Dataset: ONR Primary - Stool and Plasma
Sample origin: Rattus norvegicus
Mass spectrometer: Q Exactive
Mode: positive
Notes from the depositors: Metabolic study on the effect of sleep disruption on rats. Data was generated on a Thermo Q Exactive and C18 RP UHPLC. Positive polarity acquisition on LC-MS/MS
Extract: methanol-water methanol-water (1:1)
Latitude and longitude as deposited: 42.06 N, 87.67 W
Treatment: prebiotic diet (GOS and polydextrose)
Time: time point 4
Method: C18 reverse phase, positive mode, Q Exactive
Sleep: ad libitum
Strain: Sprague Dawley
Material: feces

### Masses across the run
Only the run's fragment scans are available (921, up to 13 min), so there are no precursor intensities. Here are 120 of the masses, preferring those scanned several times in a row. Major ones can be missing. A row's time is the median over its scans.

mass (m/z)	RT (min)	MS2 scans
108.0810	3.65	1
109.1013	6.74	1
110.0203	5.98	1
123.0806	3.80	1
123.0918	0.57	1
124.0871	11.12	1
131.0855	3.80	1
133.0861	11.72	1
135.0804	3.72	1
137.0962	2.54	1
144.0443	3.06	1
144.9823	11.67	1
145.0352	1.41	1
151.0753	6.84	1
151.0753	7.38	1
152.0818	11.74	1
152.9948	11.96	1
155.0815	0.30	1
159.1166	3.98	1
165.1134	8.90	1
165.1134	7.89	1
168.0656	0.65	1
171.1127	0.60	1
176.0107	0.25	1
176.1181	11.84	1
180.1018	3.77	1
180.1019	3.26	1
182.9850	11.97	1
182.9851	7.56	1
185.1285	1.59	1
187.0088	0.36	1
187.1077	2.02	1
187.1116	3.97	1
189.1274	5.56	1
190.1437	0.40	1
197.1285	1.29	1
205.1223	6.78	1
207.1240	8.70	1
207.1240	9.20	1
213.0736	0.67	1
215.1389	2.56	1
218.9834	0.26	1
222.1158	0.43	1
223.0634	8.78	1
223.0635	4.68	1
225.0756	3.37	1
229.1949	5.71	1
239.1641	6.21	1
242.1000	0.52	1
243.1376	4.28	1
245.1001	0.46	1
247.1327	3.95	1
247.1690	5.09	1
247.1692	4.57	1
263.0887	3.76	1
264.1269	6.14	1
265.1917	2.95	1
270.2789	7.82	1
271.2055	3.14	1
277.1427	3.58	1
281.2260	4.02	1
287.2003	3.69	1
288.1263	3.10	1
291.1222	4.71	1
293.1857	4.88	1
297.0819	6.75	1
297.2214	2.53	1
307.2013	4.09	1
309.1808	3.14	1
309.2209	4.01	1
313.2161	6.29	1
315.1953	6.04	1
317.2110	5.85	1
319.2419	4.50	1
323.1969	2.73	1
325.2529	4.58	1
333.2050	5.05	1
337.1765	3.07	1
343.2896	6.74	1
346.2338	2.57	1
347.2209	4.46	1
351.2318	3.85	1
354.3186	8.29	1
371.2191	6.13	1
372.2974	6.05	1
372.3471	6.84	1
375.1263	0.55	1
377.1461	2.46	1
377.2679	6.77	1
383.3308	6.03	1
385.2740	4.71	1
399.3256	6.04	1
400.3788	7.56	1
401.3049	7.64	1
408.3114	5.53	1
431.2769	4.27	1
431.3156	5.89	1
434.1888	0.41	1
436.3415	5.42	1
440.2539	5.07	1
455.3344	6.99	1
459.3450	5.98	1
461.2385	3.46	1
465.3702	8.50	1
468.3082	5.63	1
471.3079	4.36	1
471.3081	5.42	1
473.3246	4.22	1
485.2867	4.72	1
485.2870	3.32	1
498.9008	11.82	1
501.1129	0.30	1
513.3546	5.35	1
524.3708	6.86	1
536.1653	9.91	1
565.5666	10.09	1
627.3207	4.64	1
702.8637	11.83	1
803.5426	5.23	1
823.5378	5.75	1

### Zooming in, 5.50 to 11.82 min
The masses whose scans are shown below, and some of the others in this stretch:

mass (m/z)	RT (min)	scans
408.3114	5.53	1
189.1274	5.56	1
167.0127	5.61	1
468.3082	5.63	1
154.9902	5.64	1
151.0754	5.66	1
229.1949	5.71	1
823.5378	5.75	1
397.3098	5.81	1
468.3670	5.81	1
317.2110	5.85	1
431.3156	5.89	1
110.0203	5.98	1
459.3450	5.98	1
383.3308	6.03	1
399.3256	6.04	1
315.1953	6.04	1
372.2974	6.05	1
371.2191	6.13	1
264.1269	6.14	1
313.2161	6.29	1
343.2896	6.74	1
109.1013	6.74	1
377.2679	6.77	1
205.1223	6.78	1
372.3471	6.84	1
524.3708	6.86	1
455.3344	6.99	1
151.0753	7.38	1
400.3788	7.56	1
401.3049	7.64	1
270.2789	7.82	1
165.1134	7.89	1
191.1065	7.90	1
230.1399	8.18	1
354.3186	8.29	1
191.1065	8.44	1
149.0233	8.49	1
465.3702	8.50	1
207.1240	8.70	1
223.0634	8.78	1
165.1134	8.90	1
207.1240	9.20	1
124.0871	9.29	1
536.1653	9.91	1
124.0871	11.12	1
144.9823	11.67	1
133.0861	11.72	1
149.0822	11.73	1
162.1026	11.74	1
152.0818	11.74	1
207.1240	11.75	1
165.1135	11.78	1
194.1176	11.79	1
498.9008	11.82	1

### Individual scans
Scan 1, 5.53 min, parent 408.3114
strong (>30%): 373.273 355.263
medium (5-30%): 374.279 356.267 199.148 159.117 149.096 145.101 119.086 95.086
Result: [M+NH4]+ of C24H38O4; a weak lead is 7alpha-hydroxy-3-oxo-5beta-cholan-24-oate, CC(CCC(=O)O)C1CCC2C3C(O)CC4CC(=O)CCC4(C)C3CCC12C or something close to it. Confidence 0.67. Likely class: Steroids and steroid derivatives.
Fragment ions: 95.086: C7H11+; 119.086: C9H11+; 145.101: C11H13+; 149.096: C10H13O+; 159.117: C12H15+; 199.148: C15H19+; 355.263: C24H35O2+ (2 H2O + NH3 lost); 373.273: C24H37O3+ (H2O + NH3 lost)

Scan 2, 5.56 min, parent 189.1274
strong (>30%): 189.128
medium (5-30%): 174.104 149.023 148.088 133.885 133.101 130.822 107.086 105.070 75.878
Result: Best ion formula, uncertain: C13H17O+. Confidence 0.84.
Structure candidates for C13H16O [M+H]+, most likely first: 1-(2,3,6-trimethylphenyl)-3-buten-2-one, C=CC(=O)Cc1c(C)ccc(C)c1C (0.11); 2,4,6,7-tetramethyl-2,3-dihydroinden-1-one, Cc1cc(C)c2c(c1C)C(=O)C(C)C2 (0.08); 1-(2,3,5,6-tetramethylphenyl)prop-2-en-1-one, C=CC(=O)c1c(C)c(C)cc(C)c1C (0.06); something else (0.75)
Fragment ions: 105.070: C8H9+ (C5H8O lost); 107.086: C8H11+ (C5H6O lost); 133.101: C10H13+ (C3H4O lost); 148.088: C10H12O+•; 174.104: C12H14O+•; 189.128: precursor

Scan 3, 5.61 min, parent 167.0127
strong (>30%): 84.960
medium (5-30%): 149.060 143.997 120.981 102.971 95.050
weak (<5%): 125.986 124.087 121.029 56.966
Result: Likely inorganic or metal-containing ion. Confidence 0.80.

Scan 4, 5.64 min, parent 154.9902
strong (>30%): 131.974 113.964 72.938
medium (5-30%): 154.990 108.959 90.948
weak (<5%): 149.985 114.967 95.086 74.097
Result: Likely inorganic or metal-containing ion. Confidence 0.80.

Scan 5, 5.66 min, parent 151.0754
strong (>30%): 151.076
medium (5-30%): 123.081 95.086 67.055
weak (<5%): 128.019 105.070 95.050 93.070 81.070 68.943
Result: Ion C9H11O2+, likely [M+H]+ of C9H10O2; structure open. Confidence 0.70.
Structure candidates for C9H10O2 [M+H]+, most likely first: 2-Ethyl-4-(2-furanyl)-2-propenal, CCC(C=O)=Cc1ccco1 (0.12); 2-methyl-3-(3-methylfuran-2-yl)prop-2-enal, CC(C=O)=Cc1occc1C (0.06); something else (0.82)
Fragment ions: 67.055: C5H7+ (C4H4O2 lost); 81.070: C6H9+ (C3H2O2 lost); 93.070: C7H9+ (C2H2O2 lost); 95.050: C6H7O+ (C3H4O lost); 95.086: C7H11+ (C2O2 lost); 105.070: C8H9+ (CH2O2 lost); 123.081: C8H11O+ (CO lost); 151.076: precursor

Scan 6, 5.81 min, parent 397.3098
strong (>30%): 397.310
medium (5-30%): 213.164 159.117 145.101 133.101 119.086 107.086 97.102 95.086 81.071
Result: Composition C27H41O2+; not identified further. Confidence 1.00. Likely class: Steroids and steroid derivatives.
Fragment ions: 81.071: C6H9+; 95.086: C7H11+; 97.102: C7H13+; 107.086: C8H11+; 119.086: C9H11+; 133.101: C10H13+; 145.101: C11H13+; 159.117: C12H15+; 213.164: C16H21+; 397.310: precursor

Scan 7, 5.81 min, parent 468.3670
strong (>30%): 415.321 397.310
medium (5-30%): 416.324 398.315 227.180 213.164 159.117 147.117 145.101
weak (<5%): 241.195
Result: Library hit: trihydroxycholestanoic acid; C27H46O5; [M+NH4]+; CC(CCCC(C)C1CCC2C3C(O)CC4CC(O)CCC4(C)C3CC(O)C12C)C(=O)O. Compound class: Lipids and lipid-like molecules / Steroids and steroid derivatives.
Fragment ions: 145.101: C11H13+; 147.117: C11H15+; 159.117: C12H15+; 213.164: C16H21+; 227.180: C17H23+; 241.195: C18H25+; 397.310: C27H41O2+; 415.321: C27H43O3+ (2 H2O + NH3 lost)

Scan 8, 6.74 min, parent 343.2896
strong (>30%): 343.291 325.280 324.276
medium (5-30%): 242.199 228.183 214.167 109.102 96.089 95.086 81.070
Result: By mass alone: 109.102 C8H13+, 95.086 C7H11+, 81.070 C6H9+.

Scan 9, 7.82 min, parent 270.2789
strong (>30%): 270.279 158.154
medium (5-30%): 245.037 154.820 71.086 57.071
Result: Ion C17H36NO+, likely [M+H]+ of C17H35NO; structure open. Confidence 0.97.
Structure candidates for C17H35NO [M+H]+, most likely first: N,N-bis(2-ethylhexyl)formamide, CCCCC(CC)CN(C=O)CC(CC)CCCC (0.28); N,N-dioctylformamide, CCCCCCCCN(C=O)CCCCCCCC (0.06); N-octylnonanamide, CCCCCCCCNC(=O)CCCCCCCC (0.04); something else (0.62)
Fragment ions: 57.071: C4H9+; 71.086: C5H11+; 158.154: C9H20NO+; 270.279: precursor

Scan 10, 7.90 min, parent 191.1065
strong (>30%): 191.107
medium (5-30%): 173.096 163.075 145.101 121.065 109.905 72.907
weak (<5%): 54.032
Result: Composition C12H15O2+; not identified further. Confidence 0.98.
Structure candidates for C12H14O2 [M+H]+, most likely first: 6-hydroxy-2,8-dimethyl-3,4-dihydro-2H-naphthalen-1-one, Cc1cc(O)cc2c1C(=O)C(C)CC2 (0.11); 5-methoxy-1-methyl-3,4-dihydro-1H-naphthalen-2-one, COc1cccc2c1CCC(=O)C2C (0.04); 6-methoxy-3-methyl-3,4-dihydro-1H-naphthalen-2-one, COc1ccc2c(c1)CC(C)C(=O)C2 (0.03); something else (0.82)
Fragment ions: 121.065: C8H9O+ (C4H6O lost); 145.101: C11H13+ (CH2O2 lost); 163.075: C10H11O2+ (C2H4 lost); 173.096: C12H13O+ (H2O lost); 191.107: precursor

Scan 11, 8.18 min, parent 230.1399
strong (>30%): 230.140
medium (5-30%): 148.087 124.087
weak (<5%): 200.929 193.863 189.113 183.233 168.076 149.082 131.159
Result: Composition C12H16N5+; not identified further. Confidence 0.99. Likely class: Diazines.
Fragment ions: 124.087: C6H10N3+; 148.087: C8H10N3+ (C4H6N2 lost); 149.082: C7H9N4+ (C5H7N lost); 189.113: C10H13N4+ (C2H3N lost); 230.140: precursor

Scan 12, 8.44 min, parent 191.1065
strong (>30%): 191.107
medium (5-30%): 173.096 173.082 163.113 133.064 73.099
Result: Composition C12H15O2+; not identified further. Confidence 1.00.
Fragment ions: 133.064: C9H9O+ (C3H6O lost); 163.113: C11H15O+ (CO lost); 173.096: C12H13O+ (H2O lost); 191.107: precursor

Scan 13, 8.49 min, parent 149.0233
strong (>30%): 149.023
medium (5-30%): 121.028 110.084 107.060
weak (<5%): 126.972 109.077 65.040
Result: Composition C8H5O3+; not identified further. Confidence 0.93.
Fragment ions: 65.040: C5H5+ (C3O3 lost); 121.028: C7H5O2+ (CO lost); 149.023: precursor

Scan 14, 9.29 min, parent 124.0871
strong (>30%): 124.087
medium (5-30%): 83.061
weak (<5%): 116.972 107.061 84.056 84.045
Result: Composition C6H10N3+; not identified further. Confidence 1.00. Likely class: Diazines.
Fragment ions: 83.061: C4H7N2+ (C2H3N lost); 84.056: C3H6N3+ (C3H4 lost); 107.061: C6H7N2+ (NH3 lost); 124.087: precursor

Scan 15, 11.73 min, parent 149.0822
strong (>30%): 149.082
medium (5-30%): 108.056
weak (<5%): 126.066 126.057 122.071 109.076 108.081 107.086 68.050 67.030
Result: Composition C7H9N4+; not identified further. Confidence 1.00.
Fragment ions: 67.030: C3H3N2+ (C4H6N2 lost); 68.050: C4H6N+ (C3H3N3 lost); 108.056: C5H6N3+ (C2H3N lost); 109.076: C6H9N2+ (CN2 lost); 122.071: C6H8N3+ (HCN lost); 149.082: precursor

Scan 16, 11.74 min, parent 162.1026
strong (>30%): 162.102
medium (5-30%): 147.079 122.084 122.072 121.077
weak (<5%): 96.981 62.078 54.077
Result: Composition C9H12N3+; not identified further. Confidence 1.00.
Fragment ions: 121.077: C7H9N2+ (C2H3N lost); 122.072: C6H8N3+ (C3H4 lost); 122.084: C7H10N2+•; 147.079: C8H9N3+•; 162.102: precursor

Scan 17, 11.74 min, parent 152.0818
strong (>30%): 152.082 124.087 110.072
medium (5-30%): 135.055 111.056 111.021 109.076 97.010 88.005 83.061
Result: Composition C7H10N3O+; not identified further. Confidence 1.00.
Fragment ions: 83.061: C4H7N2+ (C3H3NO lost); 109.076: C6H9N2+ (HNCO lost); 110.072: C5H8N3+ (C2H2O lost); 111.056: C5H7N2O+ (C2H3N lost); 124.087: C6H10N3+ (CO lost); 135.055: C7H7N2O+ (NH3 lost); 152.082: precursor

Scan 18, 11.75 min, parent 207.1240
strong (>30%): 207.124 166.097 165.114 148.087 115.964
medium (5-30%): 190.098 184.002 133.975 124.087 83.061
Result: Composition C10H15N4O+; not identified further. Confidence 0.95.
Fragment ions: 83.061: C4H7N2+; 124.087: C6H10N3+ (C4H5NO lost); 148.087: C8H10N3+ (C2H5NO lost); 165.114: C8H13N4+ (C2H2O lost); 166.097: C8H12N3O+ (C2H3N lost); 190.098: C10H12N3O+ (NH3 lost); 207.124: precursor

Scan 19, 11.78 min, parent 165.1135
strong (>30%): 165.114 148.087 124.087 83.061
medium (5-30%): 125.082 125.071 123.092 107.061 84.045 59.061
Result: Composition C8H13N4+; not identified further. Confidence 1.00.
Fragment ions: 59.061: C2H7N2+; 83.061: C4H7N2+ (C4H6N2 lost); 107.061: C6H7N2+ (C2H6N2 lost); 123.092: C7H11N2+ (CH2N2 lost); 124.087: C6H10N3+ (C2H3N lost); 125.082: C5H9N4+ (C3H4 lost); 148.087: C8H10N3+ (NH3 lost); 165.114: precursor

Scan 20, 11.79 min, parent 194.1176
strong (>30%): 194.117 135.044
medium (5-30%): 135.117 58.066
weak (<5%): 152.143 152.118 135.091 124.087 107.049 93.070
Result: Composition C11H16NO2+; not identified further. Confidence 1.00.
Structure candidates for C11H16NO2 [M]+, most likely first: (4-carboxyphenyl)methyl-trimethylazanium, C[N+](C)(C)Cc1ccc(C(=O)O)cc1 (0.38); something else (0.62)
Fragment ions: 58.066: C3H8N+; 93.070: C7H9+; 107.049: C7H7O+ (C4H9NO lost); 135.044: C8H7O2+ (C3H9N lost); 135.117: C10H15+ (CHNO2 lost); 194.117: precursor

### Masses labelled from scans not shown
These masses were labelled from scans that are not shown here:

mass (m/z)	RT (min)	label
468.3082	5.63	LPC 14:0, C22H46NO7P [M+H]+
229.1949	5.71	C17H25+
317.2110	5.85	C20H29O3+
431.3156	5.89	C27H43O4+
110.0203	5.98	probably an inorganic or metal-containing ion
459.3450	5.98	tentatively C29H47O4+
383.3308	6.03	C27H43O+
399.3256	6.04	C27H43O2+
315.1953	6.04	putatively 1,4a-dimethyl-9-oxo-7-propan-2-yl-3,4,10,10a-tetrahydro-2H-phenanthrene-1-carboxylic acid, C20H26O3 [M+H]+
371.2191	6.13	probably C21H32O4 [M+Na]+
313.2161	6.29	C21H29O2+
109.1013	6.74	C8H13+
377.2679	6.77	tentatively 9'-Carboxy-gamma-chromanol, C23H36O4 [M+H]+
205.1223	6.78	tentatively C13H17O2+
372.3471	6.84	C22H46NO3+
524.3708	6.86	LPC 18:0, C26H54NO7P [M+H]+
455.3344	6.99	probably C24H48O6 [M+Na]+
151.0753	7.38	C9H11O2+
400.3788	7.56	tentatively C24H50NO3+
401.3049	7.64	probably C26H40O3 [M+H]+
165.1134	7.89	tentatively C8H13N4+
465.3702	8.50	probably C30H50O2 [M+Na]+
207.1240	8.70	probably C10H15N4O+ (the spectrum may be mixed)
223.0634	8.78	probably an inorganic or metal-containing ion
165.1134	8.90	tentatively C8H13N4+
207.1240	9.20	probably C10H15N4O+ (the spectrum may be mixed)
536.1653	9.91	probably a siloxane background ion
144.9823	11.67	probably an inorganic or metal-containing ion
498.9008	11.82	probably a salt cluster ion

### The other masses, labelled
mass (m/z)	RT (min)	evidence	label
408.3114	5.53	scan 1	tentatively 7alpha-hydroxy-3-oxo-5beta-cholan-24-oate or an isomer, C24H38O4 [M+NH4]+
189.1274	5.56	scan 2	tentatively C13H17O+
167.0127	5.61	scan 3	probably an inorganic or metal-containing ion
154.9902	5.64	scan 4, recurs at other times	probably an inorganic or metal-containing ion (perhaps background, or a peak's tail)
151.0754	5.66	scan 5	probably C9H10O2 [M+H]+
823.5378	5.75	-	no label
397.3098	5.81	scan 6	C27H41O2+
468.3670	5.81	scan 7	putatively trihydroxycholestanoic acid, C27H46O5 [M+NH4]+
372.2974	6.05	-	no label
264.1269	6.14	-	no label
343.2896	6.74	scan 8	no label
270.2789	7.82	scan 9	probably C17H35NO [M+H]+
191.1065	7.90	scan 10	C12H15O2+
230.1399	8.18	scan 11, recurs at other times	C12H16N5+ (perhaps background, or a peak's tail)
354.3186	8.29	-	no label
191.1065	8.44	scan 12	C12H15O2+
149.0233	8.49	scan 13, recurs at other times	C8H5O3+ (perhaps background, or a peak's tail)
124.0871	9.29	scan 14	C6H10N3+
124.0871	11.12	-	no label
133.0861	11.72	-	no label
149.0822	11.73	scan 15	C7H9N4+
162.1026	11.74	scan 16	C9H12N3+
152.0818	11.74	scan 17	C7H10N3O+
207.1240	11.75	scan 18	C10H15N4O+
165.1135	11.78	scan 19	C8H13N4+
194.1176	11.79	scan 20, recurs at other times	C11H16NO2+ (perhaps background, or a peak's tail)